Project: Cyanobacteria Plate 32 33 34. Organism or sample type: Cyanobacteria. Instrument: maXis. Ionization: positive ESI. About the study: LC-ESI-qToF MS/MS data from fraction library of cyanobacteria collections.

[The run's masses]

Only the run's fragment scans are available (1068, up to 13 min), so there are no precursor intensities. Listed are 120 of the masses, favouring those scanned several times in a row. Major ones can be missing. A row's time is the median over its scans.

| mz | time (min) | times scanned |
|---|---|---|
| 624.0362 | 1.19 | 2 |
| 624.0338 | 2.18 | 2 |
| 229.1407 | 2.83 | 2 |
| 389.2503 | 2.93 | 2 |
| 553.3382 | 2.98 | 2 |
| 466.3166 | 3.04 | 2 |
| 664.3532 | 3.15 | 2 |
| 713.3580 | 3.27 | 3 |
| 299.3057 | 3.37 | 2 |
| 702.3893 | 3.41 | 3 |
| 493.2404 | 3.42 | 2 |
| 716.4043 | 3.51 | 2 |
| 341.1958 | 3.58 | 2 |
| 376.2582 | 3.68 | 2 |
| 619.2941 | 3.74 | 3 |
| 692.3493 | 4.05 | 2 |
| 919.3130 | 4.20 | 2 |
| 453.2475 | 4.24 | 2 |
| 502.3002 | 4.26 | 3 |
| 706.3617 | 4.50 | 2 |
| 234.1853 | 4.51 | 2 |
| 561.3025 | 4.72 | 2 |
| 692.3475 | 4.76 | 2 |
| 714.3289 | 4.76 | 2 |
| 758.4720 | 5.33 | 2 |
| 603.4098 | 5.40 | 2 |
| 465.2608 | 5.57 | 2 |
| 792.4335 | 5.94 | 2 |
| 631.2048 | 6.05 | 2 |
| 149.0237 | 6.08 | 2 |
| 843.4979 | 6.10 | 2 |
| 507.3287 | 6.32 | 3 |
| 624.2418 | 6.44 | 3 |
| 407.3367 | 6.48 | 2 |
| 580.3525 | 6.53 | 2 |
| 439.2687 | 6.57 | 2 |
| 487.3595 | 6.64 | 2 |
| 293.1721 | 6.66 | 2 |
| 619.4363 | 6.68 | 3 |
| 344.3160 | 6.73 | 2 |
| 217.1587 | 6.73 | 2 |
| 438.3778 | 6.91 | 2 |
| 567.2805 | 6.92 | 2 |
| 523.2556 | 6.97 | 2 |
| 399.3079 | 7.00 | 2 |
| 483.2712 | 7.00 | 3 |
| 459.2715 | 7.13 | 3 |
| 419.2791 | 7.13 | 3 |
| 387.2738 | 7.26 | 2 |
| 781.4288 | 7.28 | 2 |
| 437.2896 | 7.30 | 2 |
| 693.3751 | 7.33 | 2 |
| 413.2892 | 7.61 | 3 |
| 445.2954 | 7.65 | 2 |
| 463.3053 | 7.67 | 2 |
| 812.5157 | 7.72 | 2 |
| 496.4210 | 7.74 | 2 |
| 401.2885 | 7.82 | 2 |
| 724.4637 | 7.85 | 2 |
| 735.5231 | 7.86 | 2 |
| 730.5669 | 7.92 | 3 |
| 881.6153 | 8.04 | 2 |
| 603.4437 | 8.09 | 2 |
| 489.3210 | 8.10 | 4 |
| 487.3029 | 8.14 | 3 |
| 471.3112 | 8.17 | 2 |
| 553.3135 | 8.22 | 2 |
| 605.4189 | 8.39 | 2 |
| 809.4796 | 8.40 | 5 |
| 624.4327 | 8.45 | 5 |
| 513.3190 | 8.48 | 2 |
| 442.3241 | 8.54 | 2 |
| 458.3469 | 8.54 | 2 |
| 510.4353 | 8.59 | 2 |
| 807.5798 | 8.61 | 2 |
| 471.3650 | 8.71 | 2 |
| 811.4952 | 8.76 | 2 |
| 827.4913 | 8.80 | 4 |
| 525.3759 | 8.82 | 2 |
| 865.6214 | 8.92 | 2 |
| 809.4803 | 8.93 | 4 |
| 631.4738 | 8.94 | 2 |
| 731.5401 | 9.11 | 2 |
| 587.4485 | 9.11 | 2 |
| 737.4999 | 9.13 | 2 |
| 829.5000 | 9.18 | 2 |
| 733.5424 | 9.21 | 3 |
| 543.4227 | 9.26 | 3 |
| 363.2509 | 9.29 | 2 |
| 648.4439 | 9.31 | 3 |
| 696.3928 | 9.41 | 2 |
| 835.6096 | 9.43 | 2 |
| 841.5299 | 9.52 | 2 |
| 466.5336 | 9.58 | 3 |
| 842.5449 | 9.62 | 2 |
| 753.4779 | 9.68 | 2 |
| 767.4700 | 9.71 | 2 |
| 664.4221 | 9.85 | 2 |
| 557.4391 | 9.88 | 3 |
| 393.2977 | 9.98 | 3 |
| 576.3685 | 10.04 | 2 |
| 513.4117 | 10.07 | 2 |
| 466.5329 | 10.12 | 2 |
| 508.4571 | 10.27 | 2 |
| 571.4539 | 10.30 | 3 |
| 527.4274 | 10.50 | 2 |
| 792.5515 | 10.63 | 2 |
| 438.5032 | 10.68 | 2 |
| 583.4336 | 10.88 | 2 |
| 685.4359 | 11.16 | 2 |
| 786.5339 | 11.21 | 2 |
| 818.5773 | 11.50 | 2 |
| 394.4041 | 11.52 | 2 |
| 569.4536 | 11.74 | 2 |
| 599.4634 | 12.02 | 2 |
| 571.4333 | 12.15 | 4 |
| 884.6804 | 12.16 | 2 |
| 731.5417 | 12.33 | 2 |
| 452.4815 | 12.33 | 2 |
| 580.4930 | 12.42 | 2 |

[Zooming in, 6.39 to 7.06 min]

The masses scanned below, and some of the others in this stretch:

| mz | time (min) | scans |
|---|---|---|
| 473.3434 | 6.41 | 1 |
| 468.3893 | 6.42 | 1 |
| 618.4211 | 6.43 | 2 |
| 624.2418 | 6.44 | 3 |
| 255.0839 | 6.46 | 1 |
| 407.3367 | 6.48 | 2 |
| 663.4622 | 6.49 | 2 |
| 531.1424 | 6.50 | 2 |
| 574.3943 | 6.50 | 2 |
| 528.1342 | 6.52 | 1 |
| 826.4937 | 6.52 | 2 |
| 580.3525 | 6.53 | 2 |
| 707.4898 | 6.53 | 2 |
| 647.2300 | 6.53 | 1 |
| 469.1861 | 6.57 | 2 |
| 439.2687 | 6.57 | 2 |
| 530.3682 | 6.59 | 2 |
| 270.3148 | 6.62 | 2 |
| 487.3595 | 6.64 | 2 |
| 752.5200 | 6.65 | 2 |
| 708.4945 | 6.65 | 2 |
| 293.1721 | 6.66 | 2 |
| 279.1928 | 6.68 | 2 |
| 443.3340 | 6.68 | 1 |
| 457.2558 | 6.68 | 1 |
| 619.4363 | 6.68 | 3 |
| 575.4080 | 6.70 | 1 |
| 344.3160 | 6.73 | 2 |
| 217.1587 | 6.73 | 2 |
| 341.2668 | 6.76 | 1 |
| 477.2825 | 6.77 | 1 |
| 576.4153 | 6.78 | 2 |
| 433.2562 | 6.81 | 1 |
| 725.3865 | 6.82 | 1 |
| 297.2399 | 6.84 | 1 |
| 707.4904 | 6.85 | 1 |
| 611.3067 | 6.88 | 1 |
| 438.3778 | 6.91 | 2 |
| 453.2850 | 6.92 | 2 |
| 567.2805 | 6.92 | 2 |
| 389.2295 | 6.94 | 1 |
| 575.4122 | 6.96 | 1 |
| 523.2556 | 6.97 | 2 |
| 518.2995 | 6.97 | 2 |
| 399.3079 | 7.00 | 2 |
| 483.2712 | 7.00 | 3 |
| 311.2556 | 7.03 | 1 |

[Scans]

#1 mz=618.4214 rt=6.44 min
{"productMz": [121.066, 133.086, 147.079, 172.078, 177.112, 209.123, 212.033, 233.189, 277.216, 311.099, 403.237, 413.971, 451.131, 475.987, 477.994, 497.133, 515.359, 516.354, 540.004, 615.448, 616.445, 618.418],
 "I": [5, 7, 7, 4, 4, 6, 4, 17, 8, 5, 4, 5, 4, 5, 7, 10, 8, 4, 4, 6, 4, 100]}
Tentative composition C32H60NO10+. This scan alone may not settle the call.

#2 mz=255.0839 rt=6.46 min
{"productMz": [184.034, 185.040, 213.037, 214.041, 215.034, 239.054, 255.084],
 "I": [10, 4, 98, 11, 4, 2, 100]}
[M+H]+ of C16H14OS, probably 2-Isopropylthioxanthone, CC(C)c1ccc2sc3ccccc3c(=O)c2c1. (p = 0.80). Likely class: Benzothiophenes.
Possible structures for C16H14OS [M+H]+ (probability):
- 2-Isopropylthioxanthone, CC(C)c1ccc2sc3ccccc3c(=O)c2c1 0.80
- none of these 0.20
Peak assignments:
- 184.034 C12H8S+•
- 213.037 C13H9OS+ loss of C3H6
- 255.084 C16H15OS+ precursor

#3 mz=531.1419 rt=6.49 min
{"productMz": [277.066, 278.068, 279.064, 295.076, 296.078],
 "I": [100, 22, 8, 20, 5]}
Elutes with scan 2, and the two masses fit one molecule, C16H14OS, as [M+H]+ there and [2M+Na]+ here. [2M+Na]+ of C16H14OS, probably 2-Isopropylthioxanthone, CC(C)c1ccc2sc3ccccc3c(=O)c2c1. (p = 0.75) Likely class: Benzothiophenes. This ion alone may not settle the call.

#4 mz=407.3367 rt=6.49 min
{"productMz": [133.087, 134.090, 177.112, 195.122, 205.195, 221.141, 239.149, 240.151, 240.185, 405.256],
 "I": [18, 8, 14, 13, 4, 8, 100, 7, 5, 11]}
[M+H]+ of C22H46O6; a weak lead is Laureth-5, CCCCCCCCCCCCOCCOCCOCCOCCOCCO or something close to it. (p = 0.57). Likely class: Organooxygen compounds.
Possible structures for C22H46O6 [M+H]+ (probability):
- Laureth-5, CCCCCCCCCCCCOCCOCCOCCOCCOCCO 0.23
- CCCCCCCCCCC(C)OCCOCCOCCOCCOCCO 0.22
- none of these 0.55
Peak assignments:
- 195.122 C8H19O5+
- 239.149 C10H23O6+

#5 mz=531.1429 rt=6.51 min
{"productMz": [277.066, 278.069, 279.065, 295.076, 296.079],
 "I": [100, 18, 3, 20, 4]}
Appears at about the same time as scan 2, and the two masses fit one molecule, C16H14OS, as [M+H]+ there and [2M+Na]+ here. [2M+Na]+ of C16H14OS, probably 2-Isopropylthioxanthone, CC(C)c1ccc2sc3ccccc3c(=O)c2c1. (p = 0.75) Likely class: Benzothiophenes. This ion alone may not settle the call.

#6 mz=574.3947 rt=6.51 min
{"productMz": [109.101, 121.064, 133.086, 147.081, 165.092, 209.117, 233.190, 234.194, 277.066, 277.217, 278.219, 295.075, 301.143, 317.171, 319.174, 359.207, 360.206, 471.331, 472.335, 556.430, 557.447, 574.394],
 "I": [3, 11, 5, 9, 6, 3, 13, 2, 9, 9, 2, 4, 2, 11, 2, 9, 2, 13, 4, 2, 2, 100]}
By mass alone: 133.086 C6H13O3+, 109.101 C8H13+.

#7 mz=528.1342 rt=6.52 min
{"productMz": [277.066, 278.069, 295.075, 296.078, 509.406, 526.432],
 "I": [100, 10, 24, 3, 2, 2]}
Not annotated.

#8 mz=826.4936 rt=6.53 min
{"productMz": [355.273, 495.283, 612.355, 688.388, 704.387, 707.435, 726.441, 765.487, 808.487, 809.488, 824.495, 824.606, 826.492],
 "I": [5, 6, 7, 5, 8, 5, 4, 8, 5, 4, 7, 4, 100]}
C42H69N5NaO10+; most likely C42H69N5O10 as [M+Na]+. No structure assigned. This ion alone may not settle the call. (p = 0.81).
Peak assignments:
- 808.487 C42H67N5NaO9+ loss of H2O
- 809.488 C42H68N5NaO9+•
- 826.492 C42H69N5NaO10+ precursor

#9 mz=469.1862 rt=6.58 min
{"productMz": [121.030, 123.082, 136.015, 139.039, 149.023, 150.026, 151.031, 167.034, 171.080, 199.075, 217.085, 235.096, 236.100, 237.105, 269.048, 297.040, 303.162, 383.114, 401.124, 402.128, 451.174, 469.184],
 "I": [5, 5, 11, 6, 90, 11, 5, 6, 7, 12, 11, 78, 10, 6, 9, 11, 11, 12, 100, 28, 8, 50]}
Tentative composition C26H29O8+. (p = 0.76).
Peak assignments:
- 136.015 C7H4O3+•
- 139.039 C7H7O3+
- 149.023 C8H5O3+
- 167.034 C8H7O4+
- 171.080 C12H11O+
- 199.075 C13H11O2+
- 217.085 C13H13O3+
- 235.096 C13H15O4+
- 297.040 C16H9O6+
- 383.114 C21H19O7+ loss of C5H10O
- 401.124 C21H21O8+ loss of C5H8
- 451.174 C26H27O7+ loss of H2O
- 469.184 C26H29O8+ precursor

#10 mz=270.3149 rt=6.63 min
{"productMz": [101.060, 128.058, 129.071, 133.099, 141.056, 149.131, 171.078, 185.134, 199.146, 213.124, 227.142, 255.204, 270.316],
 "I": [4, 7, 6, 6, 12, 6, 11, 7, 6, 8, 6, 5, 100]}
Tentative composition C18H40N+. This scan alone may not settle the call.

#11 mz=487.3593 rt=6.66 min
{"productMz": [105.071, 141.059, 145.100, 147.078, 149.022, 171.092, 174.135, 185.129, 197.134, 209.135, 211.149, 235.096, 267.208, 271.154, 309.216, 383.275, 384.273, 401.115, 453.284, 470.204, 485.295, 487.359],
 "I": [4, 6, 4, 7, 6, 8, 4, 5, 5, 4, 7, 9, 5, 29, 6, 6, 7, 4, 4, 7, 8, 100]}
By mass alone: 145.100 C11H13+, 105.071 C8H9+.

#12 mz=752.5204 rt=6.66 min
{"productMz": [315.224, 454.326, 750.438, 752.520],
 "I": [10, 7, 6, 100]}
Likely the lipid PC 32:2 (C40H76NO8P, [M+Na]+).

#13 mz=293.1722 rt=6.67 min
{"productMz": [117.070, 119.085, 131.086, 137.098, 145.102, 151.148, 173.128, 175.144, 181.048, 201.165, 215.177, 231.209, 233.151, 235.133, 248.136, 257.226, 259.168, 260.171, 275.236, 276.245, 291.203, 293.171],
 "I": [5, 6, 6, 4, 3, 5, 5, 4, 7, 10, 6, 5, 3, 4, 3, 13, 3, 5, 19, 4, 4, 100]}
Neutral losses: C2H4O2 to 233.151. By mass alone: 151.148 C11H19+.

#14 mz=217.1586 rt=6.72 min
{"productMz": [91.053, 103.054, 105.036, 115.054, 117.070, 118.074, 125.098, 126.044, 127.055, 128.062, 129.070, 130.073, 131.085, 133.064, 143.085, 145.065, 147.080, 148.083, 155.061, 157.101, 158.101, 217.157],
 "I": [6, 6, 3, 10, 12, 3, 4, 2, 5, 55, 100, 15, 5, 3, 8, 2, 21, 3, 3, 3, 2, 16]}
Ion formula C15H21O+; adduct and structure open. (p = 1.00).
Peak assignments:
- 103.054 C8H7+
- 115.054 C9H7+
- 117.070 C9H9+
- 128.062 C10H8+•
- 129.070 C10H9+ loss of C5H12O
- 131.085 C10H11+ loss of C5H10O
- 143.085 C11H11+ loss of C4H10O
- 147.080 C10H11O+ loss of C5H10
- 217.157 C15H21O+ precursor

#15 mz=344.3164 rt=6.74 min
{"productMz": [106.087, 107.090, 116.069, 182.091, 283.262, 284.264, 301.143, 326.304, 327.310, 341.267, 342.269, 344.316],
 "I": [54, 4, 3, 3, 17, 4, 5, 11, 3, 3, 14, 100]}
[M+H]+ of C20H41NO3; a weak lead is N,N-bis(2-hydroxyethyl)hexadecanamide, CCCCCCCCCCCCCCCC(=O)N(CCO)CCO or something close to it. (p = 0.66). Likely class: Fatty Acyls. This scan alone may not settle the call.
Peak assignments:
- 106.087 C4H12NO2+
- 283.262 C18H35O2+ loss of C2H7NO
- 326.304 C20H40NO2+ loss of H2O
- 344.316 C20H42NO3+ precursor

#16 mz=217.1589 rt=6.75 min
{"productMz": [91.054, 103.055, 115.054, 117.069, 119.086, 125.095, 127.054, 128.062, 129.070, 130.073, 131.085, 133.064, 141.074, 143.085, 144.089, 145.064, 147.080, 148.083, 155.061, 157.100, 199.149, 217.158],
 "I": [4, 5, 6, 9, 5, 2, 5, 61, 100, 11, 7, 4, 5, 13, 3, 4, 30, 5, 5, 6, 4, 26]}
Ion formula C15H21O+; adduct and structure open. (p = 1.00). Likely class: Cinnamaldehydes.
Peak assignments:
- 103.055 C8H7+
- 115.054 C9H7+
- 117.069 C9H9+
- 119.086 C9H11+ loss of C6H10O
- 128.062 C10H8+•
- 129.070 C10H9+ loss of C5H12O
- 131.085 C10H11+ loss of C5H10O
- 143.085 C11H11+ loss of C4H10O
- 147.080 C10H11O+ loss of C5H10
- 157.100 C12H13+ loss of C3H8O
- 217.158 C15H21O+ precursor

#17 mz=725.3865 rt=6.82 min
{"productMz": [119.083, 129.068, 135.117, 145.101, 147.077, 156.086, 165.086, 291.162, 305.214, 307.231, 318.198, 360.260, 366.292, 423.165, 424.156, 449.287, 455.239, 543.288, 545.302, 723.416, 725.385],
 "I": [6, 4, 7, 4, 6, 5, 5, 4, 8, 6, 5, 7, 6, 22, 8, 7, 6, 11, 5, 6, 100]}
By mass alone: 145.101 C11H13+, 135.117 C10H15+.

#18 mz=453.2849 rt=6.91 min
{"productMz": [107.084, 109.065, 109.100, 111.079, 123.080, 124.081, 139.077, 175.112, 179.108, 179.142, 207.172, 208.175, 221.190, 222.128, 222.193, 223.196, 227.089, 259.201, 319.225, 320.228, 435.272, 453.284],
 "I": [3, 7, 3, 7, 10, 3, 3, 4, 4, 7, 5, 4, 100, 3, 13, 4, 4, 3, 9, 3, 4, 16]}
Tentative composition C25H41O7+. (p = 0.51).
Peak assignments:
- 109.065 C7H9O+
- 111.079 C7H11O+
- 123.080 C8H11O+
- 179.142 C12H19O+
- 221.190 C15H25O+
- 319.225 C20H31O3+
- 453.284 C25H41O7+ precursor

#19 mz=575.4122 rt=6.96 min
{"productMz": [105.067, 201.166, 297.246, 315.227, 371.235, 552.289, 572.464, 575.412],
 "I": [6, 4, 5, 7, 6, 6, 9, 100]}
Tentative composition C29H60NaO9+. This ion alone may not settle the call.

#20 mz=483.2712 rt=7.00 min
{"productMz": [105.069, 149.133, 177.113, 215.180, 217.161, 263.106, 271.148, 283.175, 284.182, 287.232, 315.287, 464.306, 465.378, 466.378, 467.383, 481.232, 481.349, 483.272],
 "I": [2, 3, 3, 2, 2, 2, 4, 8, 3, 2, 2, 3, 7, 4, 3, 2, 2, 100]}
Tentative composition C27H40NaO6+. This ion alone may not settle the call.

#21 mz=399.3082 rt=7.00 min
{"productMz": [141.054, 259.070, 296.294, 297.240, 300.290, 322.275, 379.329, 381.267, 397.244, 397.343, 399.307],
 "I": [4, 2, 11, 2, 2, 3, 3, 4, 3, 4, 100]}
Ion formula C21H44NaO5+; adduct and structure open. This ion alone may not settle the call.

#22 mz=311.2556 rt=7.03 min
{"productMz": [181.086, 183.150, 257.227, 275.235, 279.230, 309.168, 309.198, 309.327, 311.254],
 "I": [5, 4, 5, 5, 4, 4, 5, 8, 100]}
Tentative composition C17H36NaO3+. May be an in-source fragment.

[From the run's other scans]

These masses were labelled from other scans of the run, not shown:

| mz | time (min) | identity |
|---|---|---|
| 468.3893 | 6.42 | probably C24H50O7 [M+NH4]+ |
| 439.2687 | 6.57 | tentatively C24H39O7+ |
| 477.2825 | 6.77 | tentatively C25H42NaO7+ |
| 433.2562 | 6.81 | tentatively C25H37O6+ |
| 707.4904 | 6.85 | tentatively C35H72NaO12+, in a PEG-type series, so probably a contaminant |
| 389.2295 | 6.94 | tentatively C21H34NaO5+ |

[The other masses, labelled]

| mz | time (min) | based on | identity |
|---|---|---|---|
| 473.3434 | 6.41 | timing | probably [M+Na]+ of the molecule that gives 468.3893 (C24H50O7) |
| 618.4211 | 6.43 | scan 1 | tentatively C32H60NO10+ |
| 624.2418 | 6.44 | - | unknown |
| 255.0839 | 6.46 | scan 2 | likely 2-Isopropylthioxanthone, C16H14OS [M+H]+, usually a lab contaminant |
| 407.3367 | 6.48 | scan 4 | tentatively Laureth-5 or an isomer, C22H46O6 [M+H]+, usually a lab contaminant |
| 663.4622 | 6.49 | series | likely an ethoxylated polymer, in a series 44.026 Da apart in neutral mass |
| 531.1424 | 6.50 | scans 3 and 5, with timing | probably [2M+Na]+ of the molecule that gives 255.0839 (likely 2-Isopropylthioxanthone), usually a lab contaminant |
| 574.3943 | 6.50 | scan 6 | unknown |
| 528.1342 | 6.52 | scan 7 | unknown |
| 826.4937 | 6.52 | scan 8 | probably C42H69N5O10 [M+Na]+ |
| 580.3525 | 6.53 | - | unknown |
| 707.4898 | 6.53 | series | likely an ethoxylated polymer, in a series 44.026 Da apart in neutral mass |
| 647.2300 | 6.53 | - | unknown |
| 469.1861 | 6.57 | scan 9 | tentatively C26H29O8+ |
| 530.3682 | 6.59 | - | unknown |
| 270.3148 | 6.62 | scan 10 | tentatively C18H40N+ |
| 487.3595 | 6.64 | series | likely an ethoxylated polymer, in a series 44.026 Da apart in neutral mass |
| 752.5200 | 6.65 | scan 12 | likely PC 32:2, C40H76NO8P [M+Na]+ |
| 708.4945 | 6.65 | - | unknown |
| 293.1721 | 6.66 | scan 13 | unknown |
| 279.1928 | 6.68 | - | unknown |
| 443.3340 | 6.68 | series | likely an ethoxylated polymer, in a series 44.026 Da apart in neutral mass |
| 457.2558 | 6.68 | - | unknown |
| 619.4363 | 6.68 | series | likely an ethoxylated polymer, in a series 44.026 Da apart in neutral mass |
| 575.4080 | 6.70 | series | likely an ethoxylated polymer, in a series 44.026 Da apart in neutral mass |
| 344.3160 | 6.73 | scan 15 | tentatively N,N-bis(2-hydroxyethyl)hexadecanamide or an isomer, C20H41NO3 [M+H]+, usually a lab contaminant |
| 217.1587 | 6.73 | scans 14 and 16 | C15H21O+ |
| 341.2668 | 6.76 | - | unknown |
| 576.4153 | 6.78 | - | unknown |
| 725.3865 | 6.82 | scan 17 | unknown |
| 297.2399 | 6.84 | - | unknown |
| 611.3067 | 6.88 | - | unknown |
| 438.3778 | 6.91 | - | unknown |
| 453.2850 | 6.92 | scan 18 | tentatively C25H41O7+ |
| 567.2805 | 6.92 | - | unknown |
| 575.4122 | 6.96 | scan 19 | tentatively C29H60NaO9+, in a PEG-type series, so probably a contaminant |
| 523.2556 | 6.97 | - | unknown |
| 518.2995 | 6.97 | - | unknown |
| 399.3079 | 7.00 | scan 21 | probably C21H44NaO5+, in a PEG-type series, so probably a contaminant |
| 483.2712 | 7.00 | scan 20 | tentatively C27H40NaO6+ |
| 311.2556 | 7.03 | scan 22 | tentatively C17H36NaO3+ |

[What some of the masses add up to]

- At 6.42 min, 2 masses probably come from one molecule, C24H50O7: 468.3893 [M+NH4]+ and 473.3434 [M+Na]+.
- At 6.46 min, 2 masses probably come from one molecule, likely 2-Isopropylthioxanthone (C16H14OS), usually a lab contaminant: 255.0839 [M+H]+ and 531.1424 [2M+Na]+.